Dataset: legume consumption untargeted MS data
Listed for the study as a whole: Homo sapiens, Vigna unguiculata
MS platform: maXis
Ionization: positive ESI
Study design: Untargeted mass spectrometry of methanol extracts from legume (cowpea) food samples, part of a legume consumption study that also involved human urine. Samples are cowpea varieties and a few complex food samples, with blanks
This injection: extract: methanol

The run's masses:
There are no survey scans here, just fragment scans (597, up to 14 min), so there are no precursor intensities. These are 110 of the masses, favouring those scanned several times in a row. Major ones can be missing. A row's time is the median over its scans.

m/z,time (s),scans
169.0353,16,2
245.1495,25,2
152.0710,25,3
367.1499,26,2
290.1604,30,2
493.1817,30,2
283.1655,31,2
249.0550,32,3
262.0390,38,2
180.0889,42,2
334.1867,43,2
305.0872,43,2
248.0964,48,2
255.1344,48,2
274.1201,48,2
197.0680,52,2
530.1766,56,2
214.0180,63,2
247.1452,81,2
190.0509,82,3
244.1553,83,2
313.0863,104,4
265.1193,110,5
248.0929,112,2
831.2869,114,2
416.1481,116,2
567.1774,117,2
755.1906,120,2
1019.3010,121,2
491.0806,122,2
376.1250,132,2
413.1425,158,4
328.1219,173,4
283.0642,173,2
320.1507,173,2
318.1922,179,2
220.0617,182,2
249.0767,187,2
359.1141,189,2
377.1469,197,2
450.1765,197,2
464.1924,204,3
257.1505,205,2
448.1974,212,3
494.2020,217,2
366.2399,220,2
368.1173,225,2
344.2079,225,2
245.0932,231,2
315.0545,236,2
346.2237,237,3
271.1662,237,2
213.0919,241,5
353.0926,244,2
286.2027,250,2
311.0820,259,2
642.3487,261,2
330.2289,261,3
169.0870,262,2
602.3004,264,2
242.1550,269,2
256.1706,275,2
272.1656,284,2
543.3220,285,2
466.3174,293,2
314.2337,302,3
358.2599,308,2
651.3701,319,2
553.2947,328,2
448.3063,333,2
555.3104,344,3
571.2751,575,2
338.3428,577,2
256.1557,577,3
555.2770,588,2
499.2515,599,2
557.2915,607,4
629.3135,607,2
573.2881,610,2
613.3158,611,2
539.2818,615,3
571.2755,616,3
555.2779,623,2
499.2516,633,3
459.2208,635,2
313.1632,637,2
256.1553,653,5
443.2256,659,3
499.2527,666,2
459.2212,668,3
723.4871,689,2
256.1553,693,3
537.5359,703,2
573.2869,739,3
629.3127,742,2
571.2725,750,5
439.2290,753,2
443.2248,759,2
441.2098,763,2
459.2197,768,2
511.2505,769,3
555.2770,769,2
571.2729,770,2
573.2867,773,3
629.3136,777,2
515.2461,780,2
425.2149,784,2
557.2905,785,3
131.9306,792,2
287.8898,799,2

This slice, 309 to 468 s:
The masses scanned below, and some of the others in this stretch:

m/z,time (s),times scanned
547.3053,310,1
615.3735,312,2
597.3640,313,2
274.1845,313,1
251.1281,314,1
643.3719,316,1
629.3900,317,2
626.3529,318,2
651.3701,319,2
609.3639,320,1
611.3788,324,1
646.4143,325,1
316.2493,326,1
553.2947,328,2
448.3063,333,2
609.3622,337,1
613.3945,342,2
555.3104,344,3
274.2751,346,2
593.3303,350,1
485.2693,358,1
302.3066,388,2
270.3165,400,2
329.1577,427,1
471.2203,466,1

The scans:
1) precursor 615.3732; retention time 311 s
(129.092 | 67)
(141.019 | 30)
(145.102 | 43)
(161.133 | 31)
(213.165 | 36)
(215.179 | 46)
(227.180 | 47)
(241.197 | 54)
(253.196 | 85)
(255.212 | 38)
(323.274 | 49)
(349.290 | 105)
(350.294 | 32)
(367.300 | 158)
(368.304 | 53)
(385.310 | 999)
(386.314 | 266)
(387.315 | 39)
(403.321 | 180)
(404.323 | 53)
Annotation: Unknown.

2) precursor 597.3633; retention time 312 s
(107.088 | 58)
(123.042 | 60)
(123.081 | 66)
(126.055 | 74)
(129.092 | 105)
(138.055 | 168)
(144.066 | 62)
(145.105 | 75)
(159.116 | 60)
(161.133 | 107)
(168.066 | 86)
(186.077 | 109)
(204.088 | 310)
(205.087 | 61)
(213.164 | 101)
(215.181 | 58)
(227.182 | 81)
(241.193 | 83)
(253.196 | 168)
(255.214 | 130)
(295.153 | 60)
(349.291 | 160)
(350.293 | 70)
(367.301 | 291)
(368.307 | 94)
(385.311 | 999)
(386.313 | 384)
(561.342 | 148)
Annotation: Ion formula probably C32H53O10+.
Fragment ions: 129.092: C7H13O2+; 161.133: C12H17+; 205.087: C12H13O3+; 213.164: C16H21+; 215.181: C16H23+; 227.182: C17H23+; 253.196: C19H25+; 367.301: C26H39O+; 385.311: C26H41O2+

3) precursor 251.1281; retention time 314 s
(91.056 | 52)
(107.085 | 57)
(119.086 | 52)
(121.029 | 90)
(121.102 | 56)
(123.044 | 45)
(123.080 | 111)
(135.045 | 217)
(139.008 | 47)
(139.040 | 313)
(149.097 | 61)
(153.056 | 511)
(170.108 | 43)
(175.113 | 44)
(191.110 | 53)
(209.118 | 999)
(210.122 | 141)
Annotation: Ion C14H19O4+, likely [M+H]+ of C14H18O4; structure open.
Fragment ions: 91.056: C7H7+; 119.086: C9H11+; 121.029: C7H5O2+; 121.102: C9H13+; 123.044: C7H7O2+; 135.045: C8H7O2+; 139.040: C7H7O3+; 149.097: C10H13O+; 153.056: C8H9O3+ (C6H10O lost); 175.113: C12H15O+ (C2H4O3 lost); 209.118: C12H17O3+ (C2H2O lost)

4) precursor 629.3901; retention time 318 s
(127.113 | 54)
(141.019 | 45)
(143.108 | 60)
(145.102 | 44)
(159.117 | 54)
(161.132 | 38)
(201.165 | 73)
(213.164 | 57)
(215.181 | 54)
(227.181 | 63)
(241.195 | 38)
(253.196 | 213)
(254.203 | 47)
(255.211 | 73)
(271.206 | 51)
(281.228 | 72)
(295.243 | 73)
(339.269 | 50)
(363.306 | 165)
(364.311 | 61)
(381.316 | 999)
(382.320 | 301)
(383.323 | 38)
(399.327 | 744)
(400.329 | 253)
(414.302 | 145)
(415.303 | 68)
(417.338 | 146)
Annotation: Ion C33H57O11+, likely [M+H]+ of C33H56O11; structure open.

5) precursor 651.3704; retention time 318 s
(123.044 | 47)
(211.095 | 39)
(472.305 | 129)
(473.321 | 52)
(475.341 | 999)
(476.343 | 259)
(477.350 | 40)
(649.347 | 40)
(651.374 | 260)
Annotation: Appears at about the same time as scan 4, and together they fit one molecule, C33H56O11, as [M+H]+ there and [M+Na]+ here. The ion is then C33H56NaO11+.
Chance of each structure for C33H56O11 [M+Na]+: CC(CC(CC(C)(C)O)OC1OC(C(=O)O)C(O)C(O)C1O)C1CCC2C3C(O)CC4CC(O)CCC4(C)C3CC(O)C12C: 0.10; not listed: 0.90
Fragment ions: 123.044: C7H7O2+; 475.341: C27H48NaO5+; 651.374: precursor

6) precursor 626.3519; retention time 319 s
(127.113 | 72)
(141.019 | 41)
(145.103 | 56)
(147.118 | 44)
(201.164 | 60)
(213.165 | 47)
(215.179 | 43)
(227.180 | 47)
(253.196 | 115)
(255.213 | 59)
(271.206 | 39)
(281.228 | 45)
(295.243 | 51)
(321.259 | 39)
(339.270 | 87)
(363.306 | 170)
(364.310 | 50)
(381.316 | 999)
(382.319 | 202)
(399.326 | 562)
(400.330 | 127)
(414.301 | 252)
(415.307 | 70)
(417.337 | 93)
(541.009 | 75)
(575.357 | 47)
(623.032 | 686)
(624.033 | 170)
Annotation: Low-mass fragments fit 145.103 C11H13+, 127.113 C8H15O+.

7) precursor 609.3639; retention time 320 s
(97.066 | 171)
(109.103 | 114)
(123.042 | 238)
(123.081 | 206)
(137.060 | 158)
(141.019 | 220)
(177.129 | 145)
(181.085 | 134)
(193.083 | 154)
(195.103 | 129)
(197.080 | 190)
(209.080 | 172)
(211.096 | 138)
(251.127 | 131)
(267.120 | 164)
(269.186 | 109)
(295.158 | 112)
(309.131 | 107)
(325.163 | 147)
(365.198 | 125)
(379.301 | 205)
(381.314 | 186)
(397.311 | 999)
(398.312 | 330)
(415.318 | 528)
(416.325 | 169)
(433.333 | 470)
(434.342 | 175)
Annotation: Mass differences fit C6H8O6 to 433.333.

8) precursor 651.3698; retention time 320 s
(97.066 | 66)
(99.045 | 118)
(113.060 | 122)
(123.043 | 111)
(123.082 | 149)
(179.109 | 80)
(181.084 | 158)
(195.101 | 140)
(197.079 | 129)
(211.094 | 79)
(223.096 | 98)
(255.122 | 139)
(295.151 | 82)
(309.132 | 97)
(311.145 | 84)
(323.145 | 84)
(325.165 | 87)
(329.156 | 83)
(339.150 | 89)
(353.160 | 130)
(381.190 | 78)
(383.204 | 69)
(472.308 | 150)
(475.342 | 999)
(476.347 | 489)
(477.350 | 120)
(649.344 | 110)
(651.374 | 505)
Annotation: Appears at about the same time as scan 4, and the two masses fit one molecule, C33H56O11, as [M+H]+ there and [M+Na]+ here. Going by this scan only: Low-mass fragments fit 99.045 C5H7O2+, 97.066 C6H9O+.

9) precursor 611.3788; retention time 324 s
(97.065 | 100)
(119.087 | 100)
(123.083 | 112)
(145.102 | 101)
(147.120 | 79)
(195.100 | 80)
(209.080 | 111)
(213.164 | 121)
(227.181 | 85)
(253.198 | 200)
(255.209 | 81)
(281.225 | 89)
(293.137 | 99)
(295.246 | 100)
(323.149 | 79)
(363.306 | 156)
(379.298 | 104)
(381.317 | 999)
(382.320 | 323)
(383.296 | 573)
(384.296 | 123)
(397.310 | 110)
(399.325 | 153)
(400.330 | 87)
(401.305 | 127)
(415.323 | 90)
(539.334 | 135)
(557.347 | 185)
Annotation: Mass differences fit 3 H2O to 557.347. Low-mass fragments fit 145.102 C11H13+, 97.065 C6H9O+.

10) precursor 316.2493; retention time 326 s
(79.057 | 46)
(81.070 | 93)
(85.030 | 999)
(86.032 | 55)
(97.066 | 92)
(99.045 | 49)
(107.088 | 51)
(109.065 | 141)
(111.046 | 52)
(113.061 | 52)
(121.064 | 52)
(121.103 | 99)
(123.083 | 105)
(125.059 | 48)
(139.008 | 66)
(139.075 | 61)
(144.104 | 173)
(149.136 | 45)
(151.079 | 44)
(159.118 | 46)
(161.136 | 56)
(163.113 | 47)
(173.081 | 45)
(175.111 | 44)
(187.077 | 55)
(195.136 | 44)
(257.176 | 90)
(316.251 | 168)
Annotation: Level 3: CAR 10:0 | C17H33NO4 | [M+H]+.
Fragment ions: 81.070: C6H9+; 85.030: C4H5O2+; 97.066: C6H9O+; 99.045: C5H7O2+; 109.065: C7H9O+; 113.061: C6H9O2+; 121.103: C9H13+; 125.059: C7H9O2+; 144.104: C7H14NO2+; 159.118: C12H15+; 163.113: C11H15O+; 173.081: C8H13O4+; 257.176: C14H25O4+ (C3H9N lost); 316.251: precursor

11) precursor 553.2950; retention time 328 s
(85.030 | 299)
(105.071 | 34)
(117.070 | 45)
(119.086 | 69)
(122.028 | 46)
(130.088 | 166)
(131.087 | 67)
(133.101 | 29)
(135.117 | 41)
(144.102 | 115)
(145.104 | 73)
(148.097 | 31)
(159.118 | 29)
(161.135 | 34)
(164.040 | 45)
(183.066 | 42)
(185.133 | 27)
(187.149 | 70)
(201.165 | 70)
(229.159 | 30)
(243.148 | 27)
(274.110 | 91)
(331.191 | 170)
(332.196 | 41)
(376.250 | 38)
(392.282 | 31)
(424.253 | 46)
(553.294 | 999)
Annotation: Mass differences fit C5H7NO3 to 424.253. Low-mass fragments fit 159.118 C12H15+, 135.117 C10H15+, 130.088 C6H12NO2+, 119.086 C9H11+, 117.070 C9H9+, 105.071 C8H9+, 85.030 C4H5O2+.

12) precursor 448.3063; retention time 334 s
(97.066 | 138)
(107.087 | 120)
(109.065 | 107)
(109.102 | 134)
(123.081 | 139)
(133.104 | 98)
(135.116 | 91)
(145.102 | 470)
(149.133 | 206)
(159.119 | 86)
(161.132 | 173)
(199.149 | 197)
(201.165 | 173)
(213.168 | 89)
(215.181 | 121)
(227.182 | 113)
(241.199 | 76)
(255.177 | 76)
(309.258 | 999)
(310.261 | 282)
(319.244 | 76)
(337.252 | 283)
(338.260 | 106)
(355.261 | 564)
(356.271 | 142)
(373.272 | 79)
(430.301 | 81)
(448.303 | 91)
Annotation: Ion formula probably C26H42NO5+. The call may need more than this one scan.

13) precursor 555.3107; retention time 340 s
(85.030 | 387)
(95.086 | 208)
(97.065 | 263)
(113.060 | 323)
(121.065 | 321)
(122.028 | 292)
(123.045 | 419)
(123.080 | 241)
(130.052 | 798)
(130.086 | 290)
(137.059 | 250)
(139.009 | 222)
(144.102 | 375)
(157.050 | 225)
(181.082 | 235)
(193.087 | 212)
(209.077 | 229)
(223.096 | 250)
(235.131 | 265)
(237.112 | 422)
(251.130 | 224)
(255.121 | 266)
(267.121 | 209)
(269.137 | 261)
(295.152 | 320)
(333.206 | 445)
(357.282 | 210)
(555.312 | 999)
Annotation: Low-mass fragments fit 123.045 C7H7O2+, 97.065 C6H9O+, 95.086 C7H11+.

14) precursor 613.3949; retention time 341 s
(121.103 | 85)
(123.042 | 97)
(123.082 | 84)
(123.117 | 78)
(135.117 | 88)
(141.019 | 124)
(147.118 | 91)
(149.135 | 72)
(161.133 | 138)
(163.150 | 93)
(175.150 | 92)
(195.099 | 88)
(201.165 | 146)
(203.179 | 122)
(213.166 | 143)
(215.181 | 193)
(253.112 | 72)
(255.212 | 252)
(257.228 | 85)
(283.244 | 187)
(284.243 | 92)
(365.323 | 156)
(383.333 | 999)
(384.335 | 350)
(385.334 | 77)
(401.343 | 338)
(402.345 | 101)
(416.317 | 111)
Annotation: Ion C33H57O10+, likely [M+H]+ of C33H56O10; structure open.
Fragment ions: 121.103: C9H13+; 123.117: C9H15+; 135.117: C10H15+; 141.019: C6H5O4+; 147.118: C11H15+; 161.133: C12H17+; 163.150: C12H19+; 201.165: C15H21+; 213.166: C16H21+; 215.181: C16H23+; 255.212: C19H27+; 257.228: C19H29+; 283.244: C21H31+; 383.333: C27H43O+; 401.343: C27H45O2+

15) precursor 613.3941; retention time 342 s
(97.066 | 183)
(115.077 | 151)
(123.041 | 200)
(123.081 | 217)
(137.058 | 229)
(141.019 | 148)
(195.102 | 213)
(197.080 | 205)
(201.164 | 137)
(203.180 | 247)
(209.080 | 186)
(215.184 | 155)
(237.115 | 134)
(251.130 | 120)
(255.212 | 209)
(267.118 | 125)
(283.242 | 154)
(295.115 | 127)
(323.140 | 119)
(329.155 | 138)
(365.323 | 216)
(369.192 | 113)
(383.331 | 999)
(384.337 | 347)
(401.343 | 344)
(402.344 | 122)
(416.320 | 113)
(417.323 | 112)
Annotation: Ion formula C33H57O10+; adduct and structure open. This scan alone may not settle the call.

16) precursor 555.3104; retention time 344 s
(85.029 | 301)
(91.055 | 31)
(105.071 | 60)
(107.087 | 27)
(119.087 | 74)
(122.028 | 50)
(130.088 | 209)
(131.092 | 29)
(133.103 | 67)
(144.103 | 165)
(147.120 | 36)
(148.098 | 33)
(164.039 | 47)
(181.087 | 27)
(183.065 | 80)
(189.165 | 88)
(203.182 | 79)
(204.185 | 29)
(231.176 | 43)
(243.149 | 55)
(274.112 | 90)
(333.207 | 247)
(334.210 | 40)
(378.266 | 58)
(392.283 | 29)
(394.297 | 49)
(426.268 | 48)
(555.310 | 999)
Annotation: Mass differences fit C5H7NO3 to 426.268. Low-mass fragments fit 148.098 C6H14NO3+, 144.103 C7H14NO2+, 133.103 C10H13+, 130.088 C6H12NO2+, 119.087 C9H11+, 105.071 C8H9+, 91.055 C7H7+, 85.029 C4H5O2+.

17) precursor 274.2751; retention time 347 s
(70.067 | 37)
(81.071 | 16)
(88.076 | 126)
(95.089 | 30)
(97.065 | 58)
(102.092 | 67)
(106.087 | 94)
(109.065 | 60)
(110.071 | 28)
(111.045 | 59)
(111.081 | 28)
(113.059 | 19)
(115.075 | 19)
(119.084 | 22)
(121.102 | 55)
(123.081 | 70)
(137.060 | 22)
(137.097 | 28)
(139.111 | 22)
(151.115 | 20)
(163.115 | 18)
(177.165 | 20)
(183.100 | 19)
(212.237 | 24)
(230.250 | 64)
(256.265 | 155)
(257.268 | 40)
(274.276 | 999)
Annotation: [M+H]+ of C16H35NO2; a weak lead is Lauryldiethanolamine, CCCCCCCCCCCCN(CCO)CCO or something close to it.
Fragment ions: 81.071: C6H9+; 88.076: C4H10NO+; 97.065: C6H9O+; 102.092: C5H12NO+; 106.087: C4H12NO2+; 111.081: C7H11O+; 121.102: C9H13+; 230.250: C14H32NO+ (C2H4O lost); 256.265: C16H34NO+ (H2O lost); 274.276: precursor

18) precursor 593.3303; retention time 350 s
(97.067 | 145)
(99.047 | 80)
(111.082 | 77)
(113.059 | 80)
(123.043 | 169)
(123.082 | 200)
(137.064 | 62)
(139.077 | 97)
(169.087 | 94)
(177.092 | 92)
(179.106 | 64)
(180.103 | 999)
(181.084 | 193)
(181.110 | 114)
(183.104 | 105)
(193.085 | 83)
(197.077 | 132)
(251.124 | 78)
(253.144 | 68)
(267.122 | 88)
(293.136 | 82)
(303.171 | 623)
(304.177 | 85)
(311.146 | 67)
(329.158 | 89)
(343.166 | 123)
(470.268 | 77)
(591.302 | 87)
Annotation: Low-mass fragments fit 139.077 C8H11O2+.

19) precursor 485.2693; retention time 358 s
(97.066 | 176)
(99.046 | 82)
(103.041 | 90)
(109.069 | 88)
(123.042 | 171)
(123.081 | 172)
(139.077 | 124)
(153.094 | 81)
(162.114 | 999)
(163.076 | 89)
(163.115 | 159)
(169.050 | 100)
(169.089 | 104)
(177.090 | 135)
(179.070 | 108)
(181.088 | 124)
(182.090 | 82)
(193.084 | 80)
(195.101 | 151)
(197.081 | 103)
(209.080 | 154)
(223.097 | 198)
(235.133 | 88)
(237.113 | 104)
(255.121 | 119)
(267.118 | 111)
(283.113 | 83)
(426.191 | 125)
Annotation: Low-mass fragments fit 162.114 C7H16NO3+, 139.077 C8H11O2+, 97.066 C6H9O+.

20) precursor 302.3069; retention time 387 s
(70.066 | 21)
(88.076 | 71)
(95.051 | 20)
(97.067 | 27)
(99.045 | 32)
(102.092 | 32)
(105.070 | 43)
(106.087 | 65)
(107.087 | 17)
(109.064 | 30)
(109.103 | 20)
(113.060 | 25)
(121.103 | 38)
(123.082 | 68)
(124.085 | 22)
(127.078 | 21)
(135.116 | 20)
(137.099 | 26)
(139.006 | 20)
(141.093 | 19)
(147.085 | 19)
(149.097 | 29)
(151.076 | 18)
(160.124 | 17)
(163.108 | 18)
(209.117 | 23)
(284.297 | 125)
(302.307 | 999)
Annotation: Ion formula C18H40NO2+; adduct and structure open.

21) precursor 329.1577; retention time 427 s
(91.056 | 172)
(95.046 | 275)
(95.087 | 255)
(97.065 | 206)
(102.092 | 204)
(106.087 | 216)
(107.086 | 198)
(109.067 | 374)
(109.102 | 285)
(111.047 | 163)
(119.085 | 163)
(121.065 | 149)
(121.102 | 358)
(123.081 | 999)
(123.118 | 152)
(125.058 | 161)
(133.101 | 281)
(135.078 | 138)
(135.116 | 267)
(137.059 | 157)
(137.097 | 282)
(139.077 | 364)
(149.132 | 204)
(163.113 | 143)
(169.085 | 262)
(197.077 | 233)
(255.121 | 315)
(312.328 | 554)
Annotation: Low-mass fragments fit 163.113 C11H15O+, 139.077 C8H11O2+, 137.097 C9H13O+, 123.118 C9H15+, 121.102 C9H13+, 109.102 C8H13+, 107.086 C8H11+, 106.087 C4H12NO2+, 102.092 C5H12NO+, 91.056 C7H7+. Often a marker: 91.056 (benzyl or tropylium); isomers are possible.

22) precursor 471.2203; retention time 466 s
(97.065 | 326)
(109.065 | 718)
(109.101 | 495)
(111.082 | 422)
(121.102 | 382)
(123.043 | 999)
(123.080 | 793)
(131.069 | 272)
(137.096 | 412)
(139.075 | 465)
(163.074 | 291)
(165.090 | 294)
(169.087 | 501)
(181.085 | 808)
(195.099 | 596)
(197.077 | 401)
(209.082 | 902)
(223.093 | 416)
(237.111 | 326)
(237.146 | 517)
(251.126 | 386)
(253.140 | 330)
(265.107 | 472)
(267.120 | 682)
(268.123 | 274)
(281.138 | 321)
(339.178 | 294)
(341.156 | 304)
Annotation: Mass differences fit C5H8O4 to 339.178. Low-mass fragments fit 121.102 C9H13+, 109.101 C8H13+.

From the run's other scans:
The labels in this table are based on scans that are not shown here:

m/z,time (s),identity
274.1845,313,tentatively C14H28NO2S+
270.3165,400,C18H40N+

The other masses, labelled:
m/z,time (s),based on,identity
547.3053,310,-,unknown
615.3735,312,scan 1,unknown
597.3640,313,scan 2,tentatively C32H53O10+
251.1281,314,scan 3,probably C14H18O4 [M+H]+
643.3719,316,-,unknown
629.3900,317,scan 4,probably C33H56O11 [M+H]+
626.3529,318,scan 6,unknown
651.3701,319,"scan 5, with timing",probably [M+Na]+ of the molecule that gives 629.3900 (C33H56O11)
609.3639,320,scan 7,unknown
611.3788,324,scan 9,unknown
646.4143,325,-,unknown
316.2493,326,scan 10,"CAR 10:0, C17H33NO4 [M+H]+"
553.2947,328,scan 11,unknown
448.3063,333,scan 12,tentatively C26H42NO5+
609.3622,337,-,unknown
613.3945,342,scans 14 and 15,probably C33H56O10 [M+H]+
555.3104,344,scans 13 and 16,unknown
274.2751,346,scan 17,"tentatively Lauryldiethanolamine or an isomer, C16H35NO2 [M+H]+, usually a lab contaminant"
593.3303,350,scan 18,unknown
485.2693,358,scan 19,unknown
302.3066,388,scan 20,probably C18H40NO2+
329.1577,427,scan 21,unknown
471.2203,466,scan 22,unknown

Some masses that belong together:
- At 317 s, 2 masses probably come from one molecule, C33H56O11: 629.3900 [M+H]+ and 651.3701 [M+Na]+.